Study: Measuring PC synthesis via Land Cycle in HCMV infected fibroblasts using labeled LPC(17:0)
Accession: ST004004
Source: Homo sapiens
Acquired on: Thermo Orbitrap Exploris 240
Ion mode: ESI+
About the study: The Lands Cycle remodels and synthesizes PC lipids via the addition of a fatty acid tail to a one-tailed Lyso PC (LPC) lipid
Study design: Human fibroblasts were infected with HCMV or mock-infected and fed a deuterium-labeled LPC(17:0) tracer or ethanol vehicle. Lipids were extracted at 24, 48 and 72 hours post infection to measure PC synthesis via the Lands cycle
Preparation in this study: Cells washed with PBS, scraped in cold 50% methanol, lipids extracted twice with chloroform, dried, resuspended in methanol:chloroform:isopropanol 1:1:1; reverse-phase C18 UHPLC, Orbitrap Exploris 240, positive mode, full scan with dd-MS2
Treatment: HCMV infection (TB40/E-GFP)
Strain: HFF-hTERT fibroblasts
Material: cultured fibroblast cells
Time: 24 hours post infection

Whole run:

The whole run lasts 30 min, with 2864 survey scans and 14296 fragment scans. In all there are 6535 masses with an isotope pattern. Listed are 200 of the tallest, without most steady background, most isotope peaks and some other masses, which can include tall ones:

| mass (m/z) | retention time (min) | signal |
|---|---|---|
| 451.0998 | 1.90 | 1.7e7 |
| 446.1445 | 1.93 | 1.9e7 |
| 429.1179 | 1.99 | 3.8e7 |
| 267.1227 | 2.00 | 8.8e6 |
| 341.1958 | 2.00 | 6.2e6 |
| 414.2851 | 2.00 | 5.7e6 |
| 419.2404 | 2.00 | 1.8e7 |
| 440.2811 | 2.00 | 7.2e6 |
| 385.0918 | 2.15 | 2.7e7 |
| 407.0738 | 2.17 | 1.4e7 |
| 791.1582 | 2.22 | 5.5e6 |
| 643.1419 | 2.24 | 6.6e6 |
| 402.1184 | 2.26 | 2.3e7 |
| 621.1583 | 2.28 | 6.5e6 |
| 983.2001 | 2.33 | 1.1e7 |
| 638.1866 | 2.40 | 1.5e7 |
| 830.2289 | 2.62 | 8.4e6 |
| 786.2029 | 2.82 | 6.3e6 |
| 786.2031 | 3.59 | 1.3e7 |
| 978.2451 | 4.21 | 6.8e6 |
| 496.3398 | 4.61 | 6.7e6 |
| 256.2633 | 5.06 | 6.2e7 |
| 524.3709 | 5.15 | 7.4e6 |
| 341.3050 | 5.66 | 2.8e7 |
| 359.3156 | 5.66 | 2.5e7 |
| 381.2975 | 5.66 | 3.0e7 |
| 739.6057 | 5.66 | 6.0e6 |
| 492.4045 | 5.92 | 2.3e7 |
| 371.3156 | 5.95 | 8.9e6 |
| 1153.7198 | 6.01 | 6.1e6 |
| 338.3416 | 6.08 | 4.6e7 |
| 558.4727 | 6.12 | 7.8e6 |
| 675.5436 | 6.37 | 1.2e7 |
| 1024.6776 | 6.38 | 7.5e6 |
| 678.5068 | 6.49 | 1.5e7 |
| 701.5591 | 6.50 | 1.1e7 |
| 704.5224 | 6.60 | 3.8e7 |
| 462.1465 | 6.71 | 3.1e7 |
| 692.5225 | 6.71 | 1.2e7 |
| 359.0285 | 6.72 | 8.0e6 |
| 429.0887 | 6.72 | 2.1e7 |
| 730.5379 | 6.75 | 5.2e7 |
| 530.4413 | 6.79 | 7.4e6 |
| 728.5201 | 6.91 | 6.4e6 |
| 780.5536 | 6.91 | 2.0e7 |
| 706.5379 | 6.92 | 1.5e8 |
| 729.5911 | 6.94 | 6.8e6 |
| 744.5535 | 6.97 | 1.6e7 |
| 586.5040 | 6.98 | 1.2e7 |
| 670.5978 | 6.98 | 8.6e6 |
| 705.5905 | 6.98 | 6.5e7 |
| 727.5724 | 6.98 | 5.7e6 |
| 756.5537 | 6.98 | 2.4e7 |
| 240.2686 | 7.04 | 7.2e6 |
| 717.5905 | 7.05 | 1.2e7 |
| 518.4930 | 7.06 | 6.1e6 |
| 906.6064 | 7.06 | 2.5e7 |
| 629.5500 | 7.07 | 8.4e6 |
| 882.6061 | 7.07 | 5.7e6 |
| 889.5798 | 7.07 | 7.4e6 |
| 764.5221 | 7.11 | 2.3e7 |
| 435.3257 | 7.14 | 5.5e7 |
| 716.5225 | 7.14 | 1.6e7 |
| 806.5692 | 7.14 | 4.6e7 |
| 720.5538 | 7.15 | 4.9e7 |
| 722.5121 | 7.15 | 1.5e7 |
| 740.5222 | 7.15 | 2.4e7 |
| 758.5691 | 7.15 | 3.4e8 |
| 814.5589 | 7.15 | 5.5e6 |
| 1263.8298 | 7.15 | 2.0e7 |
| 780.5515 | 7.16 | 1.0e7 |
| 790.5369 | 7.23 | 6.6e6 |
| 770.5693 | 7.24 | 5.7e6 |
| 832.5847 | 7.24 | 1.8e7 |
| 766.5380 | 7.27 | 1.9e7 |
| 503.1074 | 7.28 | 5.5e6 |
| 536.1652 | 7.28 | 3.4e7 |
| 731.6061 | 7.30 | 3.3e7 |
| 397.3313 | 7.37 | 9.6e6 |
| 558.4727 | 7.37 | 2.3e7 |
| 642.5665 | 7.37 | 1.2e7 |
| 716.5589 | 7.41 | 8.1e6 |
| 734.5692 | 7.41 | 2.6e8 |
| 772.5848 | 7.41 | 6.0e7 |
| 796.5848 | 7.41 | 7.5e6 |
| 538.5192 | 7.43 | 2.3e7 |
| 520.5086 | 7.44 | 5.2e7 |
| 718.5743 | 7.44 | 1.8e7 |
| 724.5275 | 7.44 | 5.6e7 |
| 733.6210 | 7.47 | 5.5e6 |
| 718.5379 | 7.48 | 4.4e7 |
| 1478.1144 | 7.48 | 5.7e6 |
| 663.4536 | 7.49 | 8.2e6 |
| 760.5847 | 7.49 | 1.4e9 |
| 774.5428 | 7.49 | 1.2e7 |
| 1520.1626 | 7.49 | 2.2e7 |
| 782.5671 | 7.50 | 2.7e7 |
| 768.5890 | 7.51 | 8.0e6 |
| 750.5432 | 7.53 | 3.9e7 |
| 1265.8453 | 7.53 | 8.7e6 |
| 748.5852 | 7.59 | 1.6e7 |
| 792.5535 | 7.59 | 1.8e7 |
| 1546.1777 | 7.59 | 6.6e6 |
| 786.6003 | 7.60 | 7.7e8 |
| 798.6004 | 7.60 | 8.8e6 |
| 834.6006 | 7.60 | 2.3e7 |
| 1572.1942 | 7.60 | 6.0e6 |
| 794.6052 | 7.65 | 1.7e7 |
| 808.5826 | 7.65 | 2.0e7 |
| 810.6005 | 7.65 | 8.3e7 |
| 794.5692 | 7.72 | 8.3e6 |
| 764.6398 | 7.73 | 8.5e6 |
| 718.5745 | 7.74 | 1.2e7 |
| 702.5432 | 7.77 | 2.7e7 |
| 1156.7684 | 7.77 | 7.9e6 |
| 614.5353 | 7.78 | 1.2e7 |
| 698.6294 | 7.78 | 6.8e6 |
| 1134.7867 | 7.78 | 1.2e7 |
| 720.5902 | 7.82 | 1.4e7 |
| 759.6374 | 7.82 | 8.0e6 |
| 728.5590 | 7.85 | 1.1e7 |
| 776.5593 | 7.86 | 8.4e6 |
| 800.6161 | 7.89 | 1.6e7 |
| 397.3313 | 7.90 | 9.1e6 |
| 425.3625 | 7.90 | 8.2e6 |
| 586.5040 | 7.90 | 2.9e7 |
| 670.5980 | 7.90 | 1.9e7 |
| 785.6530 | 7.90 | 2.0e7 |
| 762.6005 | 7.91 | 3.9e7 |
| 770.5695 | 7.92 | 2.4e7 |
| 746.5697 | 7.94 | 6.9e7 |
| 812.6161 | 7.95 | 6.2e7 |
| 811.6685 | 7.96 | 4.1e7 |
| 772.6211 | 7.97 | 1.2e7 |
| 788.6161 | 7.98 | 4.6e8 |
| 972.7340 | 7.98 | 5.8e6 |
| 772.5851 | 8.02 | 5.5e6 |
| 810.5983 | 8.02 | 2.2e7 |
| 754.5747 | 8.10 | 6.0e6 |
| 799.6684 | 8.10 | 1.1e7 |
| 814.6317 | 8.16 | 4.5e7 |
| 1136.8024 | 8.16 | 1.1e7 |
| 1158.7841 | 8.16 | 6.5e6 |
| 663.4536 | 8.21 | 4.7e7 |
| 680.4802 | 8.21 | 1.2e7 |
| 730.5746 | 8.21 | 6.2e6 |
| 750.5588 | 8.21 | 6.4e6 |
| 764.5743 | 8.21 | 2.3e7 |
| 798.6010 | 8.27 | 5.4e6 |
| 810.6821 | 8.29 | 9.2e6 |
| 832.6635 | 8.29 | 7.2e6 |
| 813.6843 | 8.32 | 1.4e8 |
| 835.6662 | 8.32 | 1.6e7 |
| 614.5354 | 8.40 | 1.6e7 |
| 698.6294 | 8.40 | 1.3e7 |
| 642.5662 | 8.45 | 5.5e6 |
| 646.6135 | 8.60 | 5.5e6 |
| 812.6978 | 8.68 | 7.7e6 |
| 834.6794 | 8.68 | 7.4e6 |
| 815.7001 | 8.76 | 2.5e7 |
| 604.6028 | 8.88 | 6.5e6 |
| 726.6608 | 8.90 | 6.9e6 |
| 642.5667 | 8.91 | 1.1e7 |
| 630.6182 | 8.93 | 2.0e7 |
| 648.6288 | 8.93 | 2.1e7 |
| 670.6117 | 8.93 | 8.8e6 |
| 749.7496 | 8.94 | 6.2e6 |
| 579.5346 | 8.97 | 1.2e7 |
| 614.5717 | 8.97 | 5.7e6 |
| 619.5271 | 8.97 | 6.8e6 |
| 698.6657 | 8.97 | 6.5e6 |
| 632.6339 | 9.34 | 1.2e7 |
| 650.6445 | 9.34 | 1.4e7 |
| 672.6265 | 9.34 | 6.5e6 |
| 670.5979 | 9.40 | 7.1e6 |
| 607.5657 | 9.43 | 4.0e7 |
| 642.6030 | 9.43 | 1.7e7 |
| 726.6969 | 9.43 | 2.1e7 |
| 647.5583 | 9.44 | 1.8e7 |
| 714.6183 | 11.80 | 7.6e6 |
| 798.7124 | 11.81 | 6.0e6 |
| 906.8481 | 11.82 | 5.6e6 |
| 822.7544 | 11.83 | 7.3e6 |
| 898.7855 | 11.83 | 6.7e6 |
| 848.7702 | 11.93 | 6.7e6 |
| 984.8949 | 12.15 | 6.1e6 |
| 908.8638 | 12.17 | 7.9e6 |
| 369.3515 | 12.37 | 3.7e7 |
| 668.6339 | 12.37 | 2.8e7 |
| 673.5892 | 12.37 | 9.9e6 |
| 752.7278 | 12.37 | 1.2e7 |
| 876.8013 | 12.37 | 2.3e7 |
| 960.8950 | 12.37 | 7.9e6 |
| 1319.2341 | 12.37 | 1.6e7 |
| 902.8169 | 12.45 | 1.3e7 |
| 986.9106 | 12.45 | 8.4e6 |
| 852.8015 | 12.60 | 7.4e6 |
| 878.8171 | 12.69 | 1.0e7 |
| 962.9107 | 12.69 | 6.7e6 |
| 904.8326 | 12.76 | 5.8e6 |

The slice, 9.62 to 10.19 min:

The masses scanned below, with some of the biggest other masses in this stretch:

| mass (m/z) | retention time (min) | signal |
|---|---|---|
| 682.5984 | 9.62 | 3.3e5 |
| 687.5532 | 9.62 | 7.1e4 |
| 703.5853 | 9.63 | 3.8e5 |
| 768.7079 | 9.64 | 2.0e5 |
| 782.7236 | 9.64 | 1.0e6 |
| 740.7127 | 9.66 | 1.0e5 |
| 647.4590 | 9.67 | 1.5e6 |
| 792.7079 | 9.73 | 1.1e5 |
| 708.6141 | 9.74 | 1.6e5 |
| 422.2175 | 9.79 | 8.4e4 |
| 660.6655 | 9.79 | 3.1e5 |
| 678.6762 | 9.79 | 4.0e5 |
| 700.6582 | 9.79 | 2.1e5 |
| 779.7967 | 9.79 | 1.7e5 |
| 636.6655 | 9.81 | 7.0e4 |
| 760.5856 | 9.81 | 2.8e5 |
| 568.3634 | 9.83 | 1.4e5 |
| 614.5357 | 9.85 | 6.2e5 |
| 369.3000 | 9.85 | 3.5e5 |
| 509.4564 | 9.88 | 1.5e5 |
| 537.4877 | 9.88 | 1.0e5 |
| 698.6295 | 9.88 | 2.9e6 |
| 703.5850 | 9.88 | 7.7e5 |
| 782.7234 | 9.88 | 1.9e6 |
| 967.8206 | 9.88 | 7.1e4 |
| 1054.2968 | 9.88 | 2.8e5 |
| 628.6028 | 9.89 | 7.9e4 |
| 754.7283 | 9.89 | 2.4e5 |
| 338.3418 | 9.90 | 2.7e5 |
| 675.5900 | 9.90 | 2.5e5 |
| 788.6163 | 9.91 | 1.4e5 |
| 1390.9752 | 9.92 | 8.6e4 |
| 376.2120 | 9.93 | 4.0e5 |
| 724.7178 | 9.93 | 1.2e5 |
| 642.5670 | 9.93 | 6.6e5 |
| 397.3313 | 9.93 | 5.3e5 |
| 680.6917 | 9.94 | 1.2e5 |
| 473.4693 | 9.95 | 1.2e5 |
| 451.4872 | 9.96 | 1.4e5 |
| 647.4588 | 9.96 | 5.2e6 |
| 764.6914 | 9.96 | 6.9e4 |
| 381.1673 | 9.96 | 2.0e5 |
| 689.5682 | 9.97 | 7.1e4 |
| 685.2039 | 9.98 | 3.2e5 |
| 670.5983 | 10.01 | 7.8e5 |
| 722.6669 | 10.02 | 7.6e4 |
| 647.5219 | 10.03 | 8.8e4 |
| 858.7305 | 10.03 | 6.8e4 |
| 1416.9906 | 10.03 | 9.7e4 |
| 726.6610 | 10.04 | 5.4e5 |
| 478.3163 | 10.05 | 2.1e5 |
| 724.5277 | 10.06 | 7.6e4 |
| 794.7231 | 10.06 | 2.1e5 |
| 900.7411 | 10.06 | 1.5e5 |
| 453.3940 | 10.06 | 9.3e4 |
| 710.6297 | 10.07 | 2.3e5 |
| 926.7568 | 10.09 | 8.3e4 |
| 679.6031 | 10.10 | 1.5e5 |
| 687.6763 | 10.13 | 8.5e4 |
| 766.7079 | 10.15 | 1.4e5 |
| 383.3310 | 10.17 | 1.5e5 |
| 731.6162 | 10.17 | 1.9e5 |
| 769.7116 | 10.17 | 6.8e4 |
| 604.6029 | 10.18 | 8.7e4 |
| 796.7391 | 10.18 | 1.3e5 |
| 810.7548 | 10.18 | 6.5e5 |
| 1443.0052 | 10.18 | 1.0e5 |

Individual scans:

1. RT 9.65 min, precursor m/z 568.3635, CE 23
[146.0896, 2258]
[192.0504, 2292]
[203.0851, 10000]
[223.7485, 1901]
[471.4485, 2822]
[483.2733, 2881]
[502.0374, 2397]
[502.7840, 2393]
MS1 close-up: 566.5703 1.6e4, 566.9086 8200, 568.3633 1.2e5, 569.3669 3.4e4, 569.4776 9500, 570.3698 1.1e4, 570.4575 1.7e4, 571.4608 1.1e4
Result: Ranked ion formulas (unconfirmed): C34H50NO6+ 0.55. Assuming C34H50NO6+: assigned ions: 483.2733 C29H39O6+, 203.0851 C16H11+, 192.0504 C6H10NO6+.

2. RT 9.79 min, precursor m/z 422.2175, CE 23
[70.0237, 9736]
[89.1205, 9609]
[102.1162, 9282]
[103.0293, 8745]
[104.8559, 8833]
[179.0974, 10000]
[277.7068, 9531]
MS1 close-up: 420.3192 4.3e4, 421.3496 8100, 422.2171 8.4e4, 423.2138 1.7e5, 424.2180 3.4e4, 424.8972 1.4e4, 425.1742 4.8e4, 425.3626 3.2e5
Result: Tentative composition C22H32NO7+. This ion alone may not settle the call. Much of the strong signal is not assigned to this ion.

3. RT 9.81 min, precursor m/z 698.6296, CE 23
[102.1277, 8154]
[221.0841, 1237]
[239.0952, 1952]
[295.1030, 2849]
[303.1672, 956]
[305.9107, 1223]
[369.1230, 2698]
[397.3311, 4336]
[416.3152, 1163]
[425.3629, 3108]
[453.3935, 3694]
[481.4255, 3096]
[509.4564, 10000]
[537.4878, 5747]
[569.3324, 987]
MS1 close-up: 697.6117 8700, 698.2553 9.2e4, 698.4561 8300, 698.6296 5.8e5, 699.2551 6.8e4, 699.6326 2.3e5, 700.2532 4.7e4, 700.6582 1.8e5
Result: Composition C42H84NO6+; not identified further. (p = 0.99). Class: Glycerolipids.
Annotated peaks:
  537.4878 C34H65O4+
  509.4564 C32H61O4+
  481.4255 C30H57O4+
  453.3935 C28H53O4+
  425.3629 C26H49O4+
  397.3311 C24H45O4+

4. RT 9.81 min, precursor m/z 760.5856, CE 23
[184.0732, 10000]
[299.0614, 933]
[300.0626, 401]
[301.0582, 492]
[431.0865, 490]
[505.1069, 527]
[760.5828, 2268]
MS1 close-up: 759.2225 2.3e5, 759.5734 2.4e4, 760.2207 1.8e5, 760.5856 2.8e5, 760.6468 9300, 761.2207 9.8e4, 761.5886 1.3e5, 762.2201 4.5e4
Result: C42H83NO8P+; most likely C42H82NO8P as [M+H]+. No structure assigned. (p = 0.96).
Annotated peaks:
  760.5828 precursor
  184.0732 C5H15NO4P+

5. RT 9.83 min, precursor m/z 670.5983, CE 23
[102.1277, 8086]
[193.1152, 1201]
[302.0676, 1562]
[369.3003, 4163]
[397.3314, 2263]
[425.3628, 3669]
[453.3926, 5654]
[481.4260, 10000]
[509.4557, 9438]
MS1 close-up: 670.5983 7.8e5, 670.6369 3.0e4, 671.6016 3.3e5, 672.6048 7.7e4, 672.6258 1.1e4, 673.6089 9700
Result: Composition C40H80NO6+; not identified further. (p = 0.99).
Annotated peaks:
  509.4557 C32H61O4+
  481.4260 C30H57O4+
  453.3926 C28H53O4+
  425.3628 C26H49O4+
  397.3314 C24H45O4+
  369.3003 C22H41O4+

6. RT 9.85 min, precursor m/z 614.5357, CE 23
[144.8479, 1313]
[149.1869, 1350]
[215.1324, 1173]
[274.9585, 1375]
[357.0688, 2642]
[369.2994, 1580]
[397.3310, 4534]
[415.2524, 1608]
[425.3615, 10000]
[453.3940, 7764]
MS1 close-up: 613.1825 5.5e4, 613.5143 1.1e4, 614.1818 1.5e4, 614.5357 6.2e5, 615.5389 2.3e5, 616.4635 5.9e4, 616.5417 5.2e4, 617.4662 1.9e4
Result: C36H72NO6+; most likely C36H68O6 as [M+NH4]+. No structure assigned. (p = 0.98).
Annotated peaks:
  453.3940 C28H53O4+
  425.3615 C26H49O4+
  397.3310 C24H45O4+
  369.2994 C22H41O4+

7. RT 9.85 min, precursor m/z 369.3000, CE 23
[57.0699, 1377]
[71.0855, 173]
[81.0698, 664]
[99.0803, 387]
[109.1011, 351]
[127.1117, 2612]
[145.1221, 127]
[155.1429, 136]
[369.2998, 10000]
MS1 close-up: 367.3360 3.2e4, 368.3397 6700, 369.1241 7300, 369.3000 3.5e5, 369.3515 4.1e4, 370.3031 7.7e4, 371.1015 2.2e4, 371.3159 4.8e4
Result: Composition C22H41O4+; not identified further. (p = 1.00).
Annotated peaks:
  369.2998 precursor
  155.1429 C10H19O+
  145.1221 C8H17O2+
  127.1117 C8H15O+
  109.1011 C8H13+
  99.0803 C6H11O+
  81.0698 C6H9+
  71.0855 C5H11+
  57.0699 C4H9+

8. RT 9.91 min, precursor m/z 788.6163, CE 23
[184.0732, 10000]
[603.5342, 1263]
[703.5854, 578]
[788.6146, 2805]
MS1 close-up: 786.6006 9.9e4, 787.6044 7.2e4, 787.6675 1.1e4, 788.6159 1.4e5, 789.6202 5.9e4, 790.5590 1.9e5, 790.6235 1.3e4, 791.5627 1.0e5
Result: PC 36:1, C44H86NO8P, [M+H]+; phosphatidylcholine by its class-specific fragments.
Annotated peaks:
  788.6146 precursor
  603.5342 C39H71O4+
  184.0732 C5H15NO4P+

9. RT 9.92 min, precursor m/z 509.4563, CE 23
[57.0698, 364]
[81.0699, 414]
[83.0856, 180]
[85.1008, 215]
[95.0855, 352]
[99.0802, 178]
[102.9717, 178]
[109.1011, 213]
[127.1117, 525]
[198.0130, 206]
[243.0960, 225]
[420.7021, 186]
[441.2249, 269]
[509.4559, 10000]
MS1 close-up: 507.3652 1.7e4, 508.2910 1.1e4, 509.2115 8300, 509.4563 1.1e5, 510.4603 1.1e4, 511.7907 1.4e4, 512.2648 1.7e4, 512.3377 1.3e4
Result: Comes out with scan 3, which has this ion among its fragments, so it may be a piece broken off in the ion source. From this scan alone: Tentative composition C32H61O4+. (p = 0.51).
Annotated peaks:
  509.4559 precursor
  127.1117 C8H15O+
  109.1011 C8H13+
  99.0802 C6H11O+
  95.0855 C7H11+
  85.1008 C6H13+
  83.0856 C6H11+
  81.0699 C6H9+
  57.0698 C4H9+

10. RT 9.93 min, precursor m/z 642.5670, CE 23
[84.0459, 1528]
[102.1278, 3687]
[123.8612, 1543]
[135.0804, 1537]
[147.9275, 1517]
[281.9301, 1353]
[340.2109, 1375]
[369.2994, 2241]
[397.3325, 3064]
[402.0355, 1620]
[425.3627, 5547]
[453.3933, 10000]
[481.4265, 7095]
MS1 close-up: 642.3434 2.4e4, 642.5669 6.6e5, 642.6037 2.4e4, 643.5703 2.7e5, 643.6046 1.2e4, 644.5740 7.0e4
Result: Composition C38H76NO6+; not identified further. (p = 0.99).
Annotated peaks:
  453.3933 C28H53O4+
  425.3627 C26H49O4+
  369.2994 C22H41O4+
  135.0804 C9H11O+

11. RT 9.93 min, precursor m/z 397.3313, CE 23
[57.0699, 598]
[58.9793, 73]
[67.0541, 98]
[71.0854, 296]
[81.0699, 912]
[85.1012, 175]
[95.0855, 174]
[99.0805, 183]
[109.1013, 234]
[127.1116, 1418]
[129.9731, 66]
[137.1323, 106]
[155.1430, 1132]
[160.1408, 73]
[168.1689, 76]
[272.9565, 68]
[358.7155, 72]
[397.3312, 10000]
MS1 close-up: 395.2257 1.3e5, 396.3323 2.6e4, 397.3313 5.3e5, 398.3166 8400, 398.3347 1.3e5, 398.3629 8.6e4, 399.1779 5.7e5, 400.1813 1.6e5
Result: Composition C24H45O4+; not identified further. (p = 0.99).
Annotated peaks:
  397.3312 precursor
  155.1430 C10H19O+
  137.1323 C10H17+
  127.1116 C8H15O+
  109.1013 C8H13+
  99.0805 C6H11O+
  95.0855 C7H11+
  85.1012 C6H13+
  81.0699 C6H9+
  71.0854 C5H11+
  67.0541 C5H7+
  57.0699 C4H9+

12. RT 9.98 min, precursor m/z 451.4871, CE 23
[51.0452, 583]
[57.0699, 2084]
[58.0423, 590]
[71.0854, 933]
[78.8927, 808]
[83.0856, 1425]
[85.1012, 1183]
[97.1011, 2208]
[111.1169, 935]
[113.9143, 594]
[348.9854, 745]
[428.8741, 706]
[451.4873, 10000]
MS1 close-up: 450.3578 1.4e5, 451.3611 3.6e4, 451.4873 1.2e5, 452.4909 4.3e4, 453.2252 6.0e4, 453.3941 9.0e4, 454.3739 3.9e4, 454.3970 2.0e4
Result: C31H63O+; most likely C31H62O as [M+H]+. No structure assigned. (p = 0.88).
Annotated peaks:
  451.4873 precursor
  111.1169 C8H15+
  97.1011 C7H13+
  85.1012 C6H13+
  83.0856 C6H11+
  71.0854 C5H11+
  57.0699 C4H9+
Chance of each structure for C31H62O [M+H]+:
  hentriacontan-6-one, CCCCCCCCCCCCCCCCCCCCCCCCCC(=O)CCCCC (0.06)
  hentriacontan-8-one, CCCCCCCCCCCCCCCCCCCCCCCC(=O)CCCCCCC (0.05)
  something else (0.89)

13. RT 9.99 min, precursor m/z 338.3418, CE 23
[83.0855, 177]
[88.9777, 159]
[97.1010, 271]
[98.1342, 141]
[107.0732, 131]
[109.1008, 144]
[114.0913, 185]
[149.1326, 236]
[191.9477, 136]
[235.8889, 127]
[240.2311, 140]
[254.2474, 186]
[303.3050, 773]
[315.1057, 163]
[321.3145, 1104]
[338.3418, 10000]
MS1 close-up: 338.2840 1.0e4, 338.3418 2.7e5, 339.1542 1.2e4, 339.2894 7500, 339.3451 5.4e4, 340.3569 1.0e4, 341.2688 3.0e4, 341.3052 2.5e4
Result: Composition C22H44NO+; not identified further. (p = 1.00). Class: Fatty Acyls.
Annotated peaks:
  338.3418 precursor
  321.3145 C22H41O+
  303.3050 C22H39+
  254.2474 C16H32NO+
  240.2311 C15H30NO+
  149.1326 C11H17+
  114.0913 C6H12NO+
  109.1008 C8H13+
  97.1010 C7H13+
  83.0855 C6H11+

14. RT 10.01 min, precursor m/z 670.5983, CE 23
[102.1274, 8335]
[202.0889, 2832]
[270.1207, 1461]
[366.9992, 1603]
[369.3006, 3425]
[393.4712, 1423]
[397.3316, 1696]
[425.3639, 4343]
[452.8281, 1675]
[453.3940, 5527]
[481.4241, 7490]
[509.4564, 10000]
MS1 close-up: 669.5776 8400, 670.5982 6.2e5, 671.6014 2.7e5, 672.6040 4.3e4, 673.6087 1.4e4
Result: Composition C40H80NO6+; not identified further. (p = 0.99).
Annotated peaks:
  509.4564 C32H61O4+
  481.4241 C30H57O4+
  453.3940 C28H53O4+
  397.3316 C24H45O4+
  369.3006 C22H41O4+

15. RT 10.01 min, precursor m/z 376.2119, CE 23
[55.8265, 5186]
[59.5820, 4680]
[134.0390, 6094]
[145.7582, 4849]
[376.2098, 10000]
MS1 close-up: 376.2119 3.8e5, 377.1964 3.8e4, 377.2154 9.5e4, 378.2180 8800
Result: Tentative composition C21H30NO5+. This scan alone may not settle the call. Much of the strong signal is not assigned to this ion.

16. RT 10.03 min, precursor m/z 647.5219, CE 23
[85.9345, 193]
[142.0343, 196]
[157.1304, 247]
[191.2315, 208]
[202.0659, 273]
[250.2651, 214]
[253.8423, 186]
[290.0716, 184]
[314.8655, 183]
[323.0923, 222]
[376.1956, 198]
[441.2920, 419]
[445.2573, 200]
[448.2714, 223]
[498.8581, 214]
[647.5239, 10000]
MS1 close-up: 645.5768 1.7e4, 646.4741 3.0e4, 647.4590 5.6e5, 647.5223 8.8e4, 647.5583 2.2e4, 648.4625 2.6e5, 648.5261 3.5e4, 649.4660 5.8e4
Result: Tentative composition C38H72NaO6+. This ion alone may not settle the call. The spectrum may be mixed.

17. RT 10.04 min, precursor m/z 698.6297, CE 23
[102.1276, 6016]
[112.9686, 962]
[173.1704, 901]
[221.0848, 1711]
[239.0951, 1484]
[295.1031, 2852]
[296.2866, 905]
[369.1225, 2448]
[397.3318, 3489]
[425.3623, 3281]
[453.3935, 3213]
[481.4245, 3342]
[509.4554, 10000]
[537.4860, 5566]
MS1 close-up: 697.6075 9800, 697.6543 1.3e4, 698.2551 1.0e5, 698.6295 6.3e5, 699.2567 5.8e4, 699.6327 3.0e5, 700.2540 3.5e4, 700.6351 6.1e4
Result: Composition C42H84NO6+; not identified further. (p = 0.99).
Annotated peaks:
  537.4860 C34H65O4+
  509.4554 C32H61O4+
  481.4245 C30H57O4+
  453.3935 C28H53O4+
  425.3623 C26H49O4+
  397.3318 C24H45O4+

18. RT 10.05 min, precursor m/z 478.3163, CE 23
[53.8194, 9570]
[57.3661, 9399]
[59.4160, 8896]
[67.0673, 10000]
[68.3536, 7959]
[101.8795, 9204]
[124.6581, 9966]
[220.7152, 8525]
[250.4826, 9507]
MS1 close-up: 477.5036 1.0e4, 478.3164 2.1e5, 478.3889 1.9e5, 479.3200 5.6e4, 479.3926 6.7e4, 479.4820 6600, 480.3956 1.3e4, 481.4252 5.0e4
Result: Tentative composition C27H44NO6+. This scan alone may not settle the call. Much of the strong signal is not assigned to this ion.

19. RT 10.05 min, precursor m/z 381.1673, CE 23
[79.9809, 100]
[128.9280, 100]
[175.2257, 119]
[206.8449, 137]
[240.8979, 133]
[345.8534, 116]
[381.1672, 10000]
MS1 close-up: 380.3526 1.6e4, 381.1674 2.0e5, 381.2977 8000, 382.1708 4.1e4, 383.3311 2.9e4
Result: Tentative composition C21H26NaO5+. This ion alone may not settle the call.

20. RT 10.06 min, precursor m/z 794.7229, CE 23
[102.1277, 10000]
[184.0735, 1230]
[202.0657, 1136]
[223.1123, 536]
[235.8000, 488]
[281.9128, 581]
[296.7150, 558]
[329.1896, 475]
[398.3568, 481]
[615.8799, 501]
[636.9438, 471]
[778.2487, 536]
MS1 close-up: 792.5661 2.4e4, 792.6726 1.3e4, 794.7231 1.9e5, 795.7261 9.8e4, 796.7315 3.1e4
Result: Tentative composition C49H96NO6+. (p = 0.80).
Annotated peaks:
  223.1123 C16H15O+
  102.1277 C6H16N+

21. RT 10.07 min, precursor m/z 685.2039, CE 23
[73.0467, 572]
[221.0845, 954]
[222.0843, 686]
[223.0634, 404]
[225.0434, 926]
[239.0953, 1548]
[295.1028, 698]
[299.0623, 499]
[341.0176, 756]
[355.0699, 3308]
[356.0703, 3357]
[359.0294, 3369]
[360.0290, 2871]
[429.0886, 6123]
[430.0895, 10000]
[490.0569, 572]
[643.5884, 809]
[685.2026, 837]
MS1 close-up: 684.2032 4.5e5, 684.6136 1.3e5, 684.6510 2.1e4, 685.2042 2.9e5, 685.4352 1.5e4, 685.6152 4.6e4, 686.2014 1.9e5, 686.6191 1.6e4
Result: Reads as siloxane background ion. (p = 0.95)

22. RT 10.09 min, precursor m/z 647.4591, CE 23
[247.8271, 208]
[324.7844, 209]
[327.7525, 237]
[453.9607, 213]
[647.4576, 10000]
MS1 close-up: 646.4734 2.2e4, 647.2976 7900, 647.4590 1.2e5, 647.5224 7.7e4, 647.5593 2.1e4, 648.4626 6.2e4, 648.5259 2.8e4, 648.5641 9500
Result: Tentative composition C42H64O3P+. This scan alone may not settle the call.

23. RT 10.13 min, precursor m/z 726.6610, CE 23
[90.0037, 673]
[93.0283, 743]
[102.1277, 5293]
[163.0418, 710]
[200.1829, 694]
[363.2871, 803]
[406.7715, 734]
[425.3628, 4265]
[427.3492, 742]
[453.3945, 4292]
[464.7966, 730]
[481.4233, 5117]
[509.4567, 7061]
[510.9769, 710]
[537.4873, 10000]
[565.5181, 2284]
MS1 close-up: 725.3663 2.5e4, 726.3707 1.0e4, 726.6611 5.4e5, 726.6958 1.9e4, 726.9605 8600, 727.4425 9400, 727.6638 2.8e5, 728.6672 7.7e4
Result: Composition C44H88NO6+; not identified further. (p = 0.99).
Annotated peaks:
  565.5181 C36H69O4+
  537.4873 C34H65O4+
  509.4567 C32H61O4+
  453.3945 C28H53O4+
  425.3628 C26H49O4+

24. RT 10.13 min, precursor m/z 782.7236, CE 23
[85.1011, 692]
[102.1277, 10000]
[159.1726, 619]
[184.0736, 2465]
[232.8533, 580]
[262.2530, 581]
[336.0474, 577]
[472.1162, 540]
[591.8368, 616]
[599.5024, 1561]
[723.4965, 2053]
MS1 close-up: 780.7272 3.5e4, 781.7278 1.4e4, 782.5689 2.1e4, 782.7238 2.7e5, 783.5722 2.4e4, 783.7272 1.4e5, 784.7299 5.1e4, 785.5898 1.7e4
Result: Composition C48H96NO6+; not identified further. (p = 0.95).
Annotated peaks:
  262.2530 C18H32N+
  85.1011 C6H13+

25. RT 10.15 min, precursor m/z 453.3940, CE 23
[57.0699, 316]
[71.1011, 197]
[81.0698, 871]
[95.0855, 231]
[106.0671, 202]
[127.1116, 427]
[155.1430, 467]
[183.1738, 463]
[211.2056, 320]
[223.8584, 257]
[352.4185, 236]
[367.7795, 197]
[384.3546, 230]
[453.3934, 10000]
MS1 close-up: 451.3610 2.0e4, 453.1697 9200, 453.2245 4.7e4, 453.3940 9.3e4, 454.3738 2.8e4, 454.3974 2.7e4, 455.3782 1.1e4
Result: Tentative composition C28H53O4+. (p = 0.85).
Annotated peaks:
  453.3934 precursor
  211.2056 C14H27O+
  183.1738 C12H23O+
  155.1430 C10H19O+
  127.1116 C8H15O+
  95.0855 C7H11+
  81.0698 C6H9+
  57.0699 C4H9+
Chance of each structure for C28H52O4 [M+H]+:
  bis(8-methylnonyl) cyclohexane-1,2-dicarboxylate, CC(C)CCCCCCCOC(=O)C1CCCCC1C(=O)OCCCCCCCC(C)C (0.25)
  CCCCCCCCCCCCCOC(=O)C1CCCCC1C(=O)OCCCCC(C)C (0.10)
  CC(C)CCCCCCCCCCCCCOC(=O)C1CCCCC1C(=O)OCC(C)C (0.09)
  CCCCCCCOC(=O)C1CCCCC1C(=O)OCCCCCCCCCCC(C)C (0.08)
  CCCCCCCCOC(=O)C1CCCCC1C(=O)OCCCCCCCCCC(C)C (0.07)
  something else (0.41)

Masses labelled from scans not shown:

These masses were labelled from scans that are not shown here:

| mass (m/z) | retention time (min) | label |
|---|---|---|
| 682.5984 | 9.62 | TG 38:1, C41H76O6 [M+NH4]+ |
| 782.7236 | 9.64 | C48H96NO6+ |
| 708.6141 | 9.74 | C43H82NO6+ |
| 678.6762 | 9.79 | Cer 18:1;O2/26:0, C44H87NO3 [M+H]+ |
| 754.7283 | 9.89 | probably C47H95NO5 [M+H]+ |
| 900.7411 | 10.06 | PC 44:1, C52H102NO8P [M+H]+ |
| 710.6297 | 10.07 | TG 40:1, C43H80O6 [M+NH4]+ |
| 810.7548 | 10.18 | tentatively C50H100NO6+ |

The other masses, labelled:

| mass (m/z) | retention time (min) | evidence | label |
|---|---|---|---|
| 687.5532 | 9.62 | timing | probably [M+Na]+ of the molecule that gives 682.5984 (TG 38:1) |
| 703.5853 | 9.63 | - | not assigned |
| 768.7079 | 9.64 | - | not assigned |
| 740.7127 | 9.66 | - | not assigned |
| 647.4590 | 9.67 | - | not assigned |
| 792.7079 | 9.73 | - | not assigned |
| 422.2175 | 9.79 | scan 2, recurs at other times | tentatively C22H32NO7+ (the spectrum may be mixed) (perhaps background, or a peak's tail) |
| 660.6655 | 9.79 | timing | probably [M+H-H2O]+ of the molecule that gives 678.6762 (Cer 18:1;O2/26:0) |
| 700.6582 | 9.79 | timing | probably [M+Na]+ of the molecule that gives 678.6762 (Cer 18:1;O2/26:0) |
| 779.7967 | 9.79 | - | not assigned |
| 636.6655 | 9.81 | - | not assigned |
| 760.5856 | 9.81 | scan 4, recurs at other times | probably C42H82NO8P [M+H]+ (perhaps background, or a peak's tail) |
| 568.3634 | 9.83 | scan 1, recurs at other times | not assigned (perhaps background, or a peak's tail) |
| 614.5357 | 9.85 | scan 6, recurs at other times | probably C36H68O6 [M+NH4]+ (perhaps background, or a peak's tail) |
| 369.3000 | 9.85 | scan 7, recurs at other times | C22H41O4+ (perhaps background, or a peak's tail) |
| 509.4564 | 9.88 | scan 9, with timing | C32H61O4+, probably an in-source fragment of the molecule that gives 698.6295 (C42H84NO6+) |
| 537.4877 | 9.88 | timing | probably an in-source fragment of the molecule that gives 698.6295 (C42H84NO6+) |
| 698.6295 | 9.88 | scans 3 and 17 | C42H84NO6+ |
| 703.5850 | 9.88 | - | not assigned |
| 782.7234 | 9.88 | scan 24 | C48H96NO6+ |
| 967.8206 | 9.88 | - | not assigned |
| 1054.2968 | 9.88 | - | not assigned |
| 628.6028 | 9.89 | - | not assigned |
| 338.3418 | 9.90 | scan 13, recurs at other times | C22H44NO+ (perhaps background, or a peak's tail) |
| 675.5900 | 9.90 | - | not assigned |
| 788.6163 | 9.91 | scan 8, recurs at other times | PC 36:1, C44H86NO8P [M+H]+ (perhaps background, or a peak's tail) |
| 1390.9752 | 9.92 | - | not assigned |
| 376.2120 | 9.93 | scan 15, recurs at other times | tentatively C21H30NO5+ (the spectrum may be mixed) (perhaps background, or a peak's tail) |
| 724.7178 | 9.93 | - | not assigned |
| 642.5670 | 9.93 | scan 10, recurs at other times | C38H76NO6+ (perhaps background, or a peak's tail) |
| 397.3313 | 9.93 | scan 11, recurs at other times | C24H45O4+ (perhaps background, or a peak's tail) |
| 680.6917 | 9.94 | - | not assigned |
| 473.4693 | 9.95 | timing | probably [M+Na]+ of the molecule that gives 451.4872 (C31H62O) |
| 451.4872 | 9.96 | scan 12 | probably C31H62O [M+H]+ |
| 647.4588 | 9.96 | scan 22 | tentatively C42H64O3P+ |
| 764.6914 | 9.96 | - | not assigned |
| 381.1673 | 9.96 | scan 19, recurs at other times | tentatively C21H26NaO5+ (perhaps background, or a peak's tail) |
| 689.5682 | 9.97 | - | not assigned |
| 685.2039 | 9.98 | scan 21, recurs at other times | probably a siloxane background ion (perhaps background, or a peak's tail) |
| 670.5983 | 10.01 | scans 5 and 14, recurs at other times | C40H80NO6+ (perhaps background, or a peak's tail) |
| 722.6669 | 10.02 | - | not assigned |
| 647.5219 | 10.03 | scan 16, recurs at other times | tentatively C38H72NaO6+ (the spectrum may be mixed) (perhaps background, or a peak's tail) |
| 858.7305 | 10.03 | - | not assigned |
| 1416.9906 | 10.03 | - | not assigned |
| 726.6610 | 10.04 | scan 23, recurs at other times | C44H88NO6+ (perhaps background, or a peak's tail) |
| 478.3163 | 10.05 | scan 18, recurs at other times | tentatively C27H44NO6+ (the spectrum may be mixed) (perhaps background, or a peak's tail) |
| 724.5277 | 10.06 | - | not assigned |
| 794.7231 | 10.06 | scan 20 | tentatively C49H96NO6+ |
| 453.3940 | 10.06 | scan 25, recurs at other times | tentatively C28H53O4+ (perhaps background, or a peak's tail) |
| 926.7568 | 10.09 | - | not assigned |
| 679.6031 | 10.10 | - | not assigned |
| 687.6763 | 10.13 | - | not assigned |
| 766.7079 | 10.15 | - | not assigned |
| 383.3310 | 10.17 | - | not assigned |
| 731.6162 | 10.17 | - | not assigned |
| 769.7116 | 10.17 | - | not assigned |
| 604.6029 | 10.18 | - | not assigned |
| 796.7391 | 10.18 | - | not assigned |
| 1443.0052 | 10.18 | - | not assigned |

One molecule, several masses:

- At 9.62 min, 2 masses probably come from one molecule, TG 38:1 (C41H76O6): 682.5984 [M+NH4]+ and 687.5532 [M+Na]+.
- At 9.79 min, 3 masses probably come from one molecule, Cer 18:1;O2/26:0 (C44H87NO3): 678.6762 [M+H]+, 700.6582 [M+Na]+ and 660.6655 [M+H-H2O]+.
- At 9.96 min, 2 masses probably come from one molecule, C31H62O: 451.4872 [M+H]+ and 473.4693 [M+Na]+.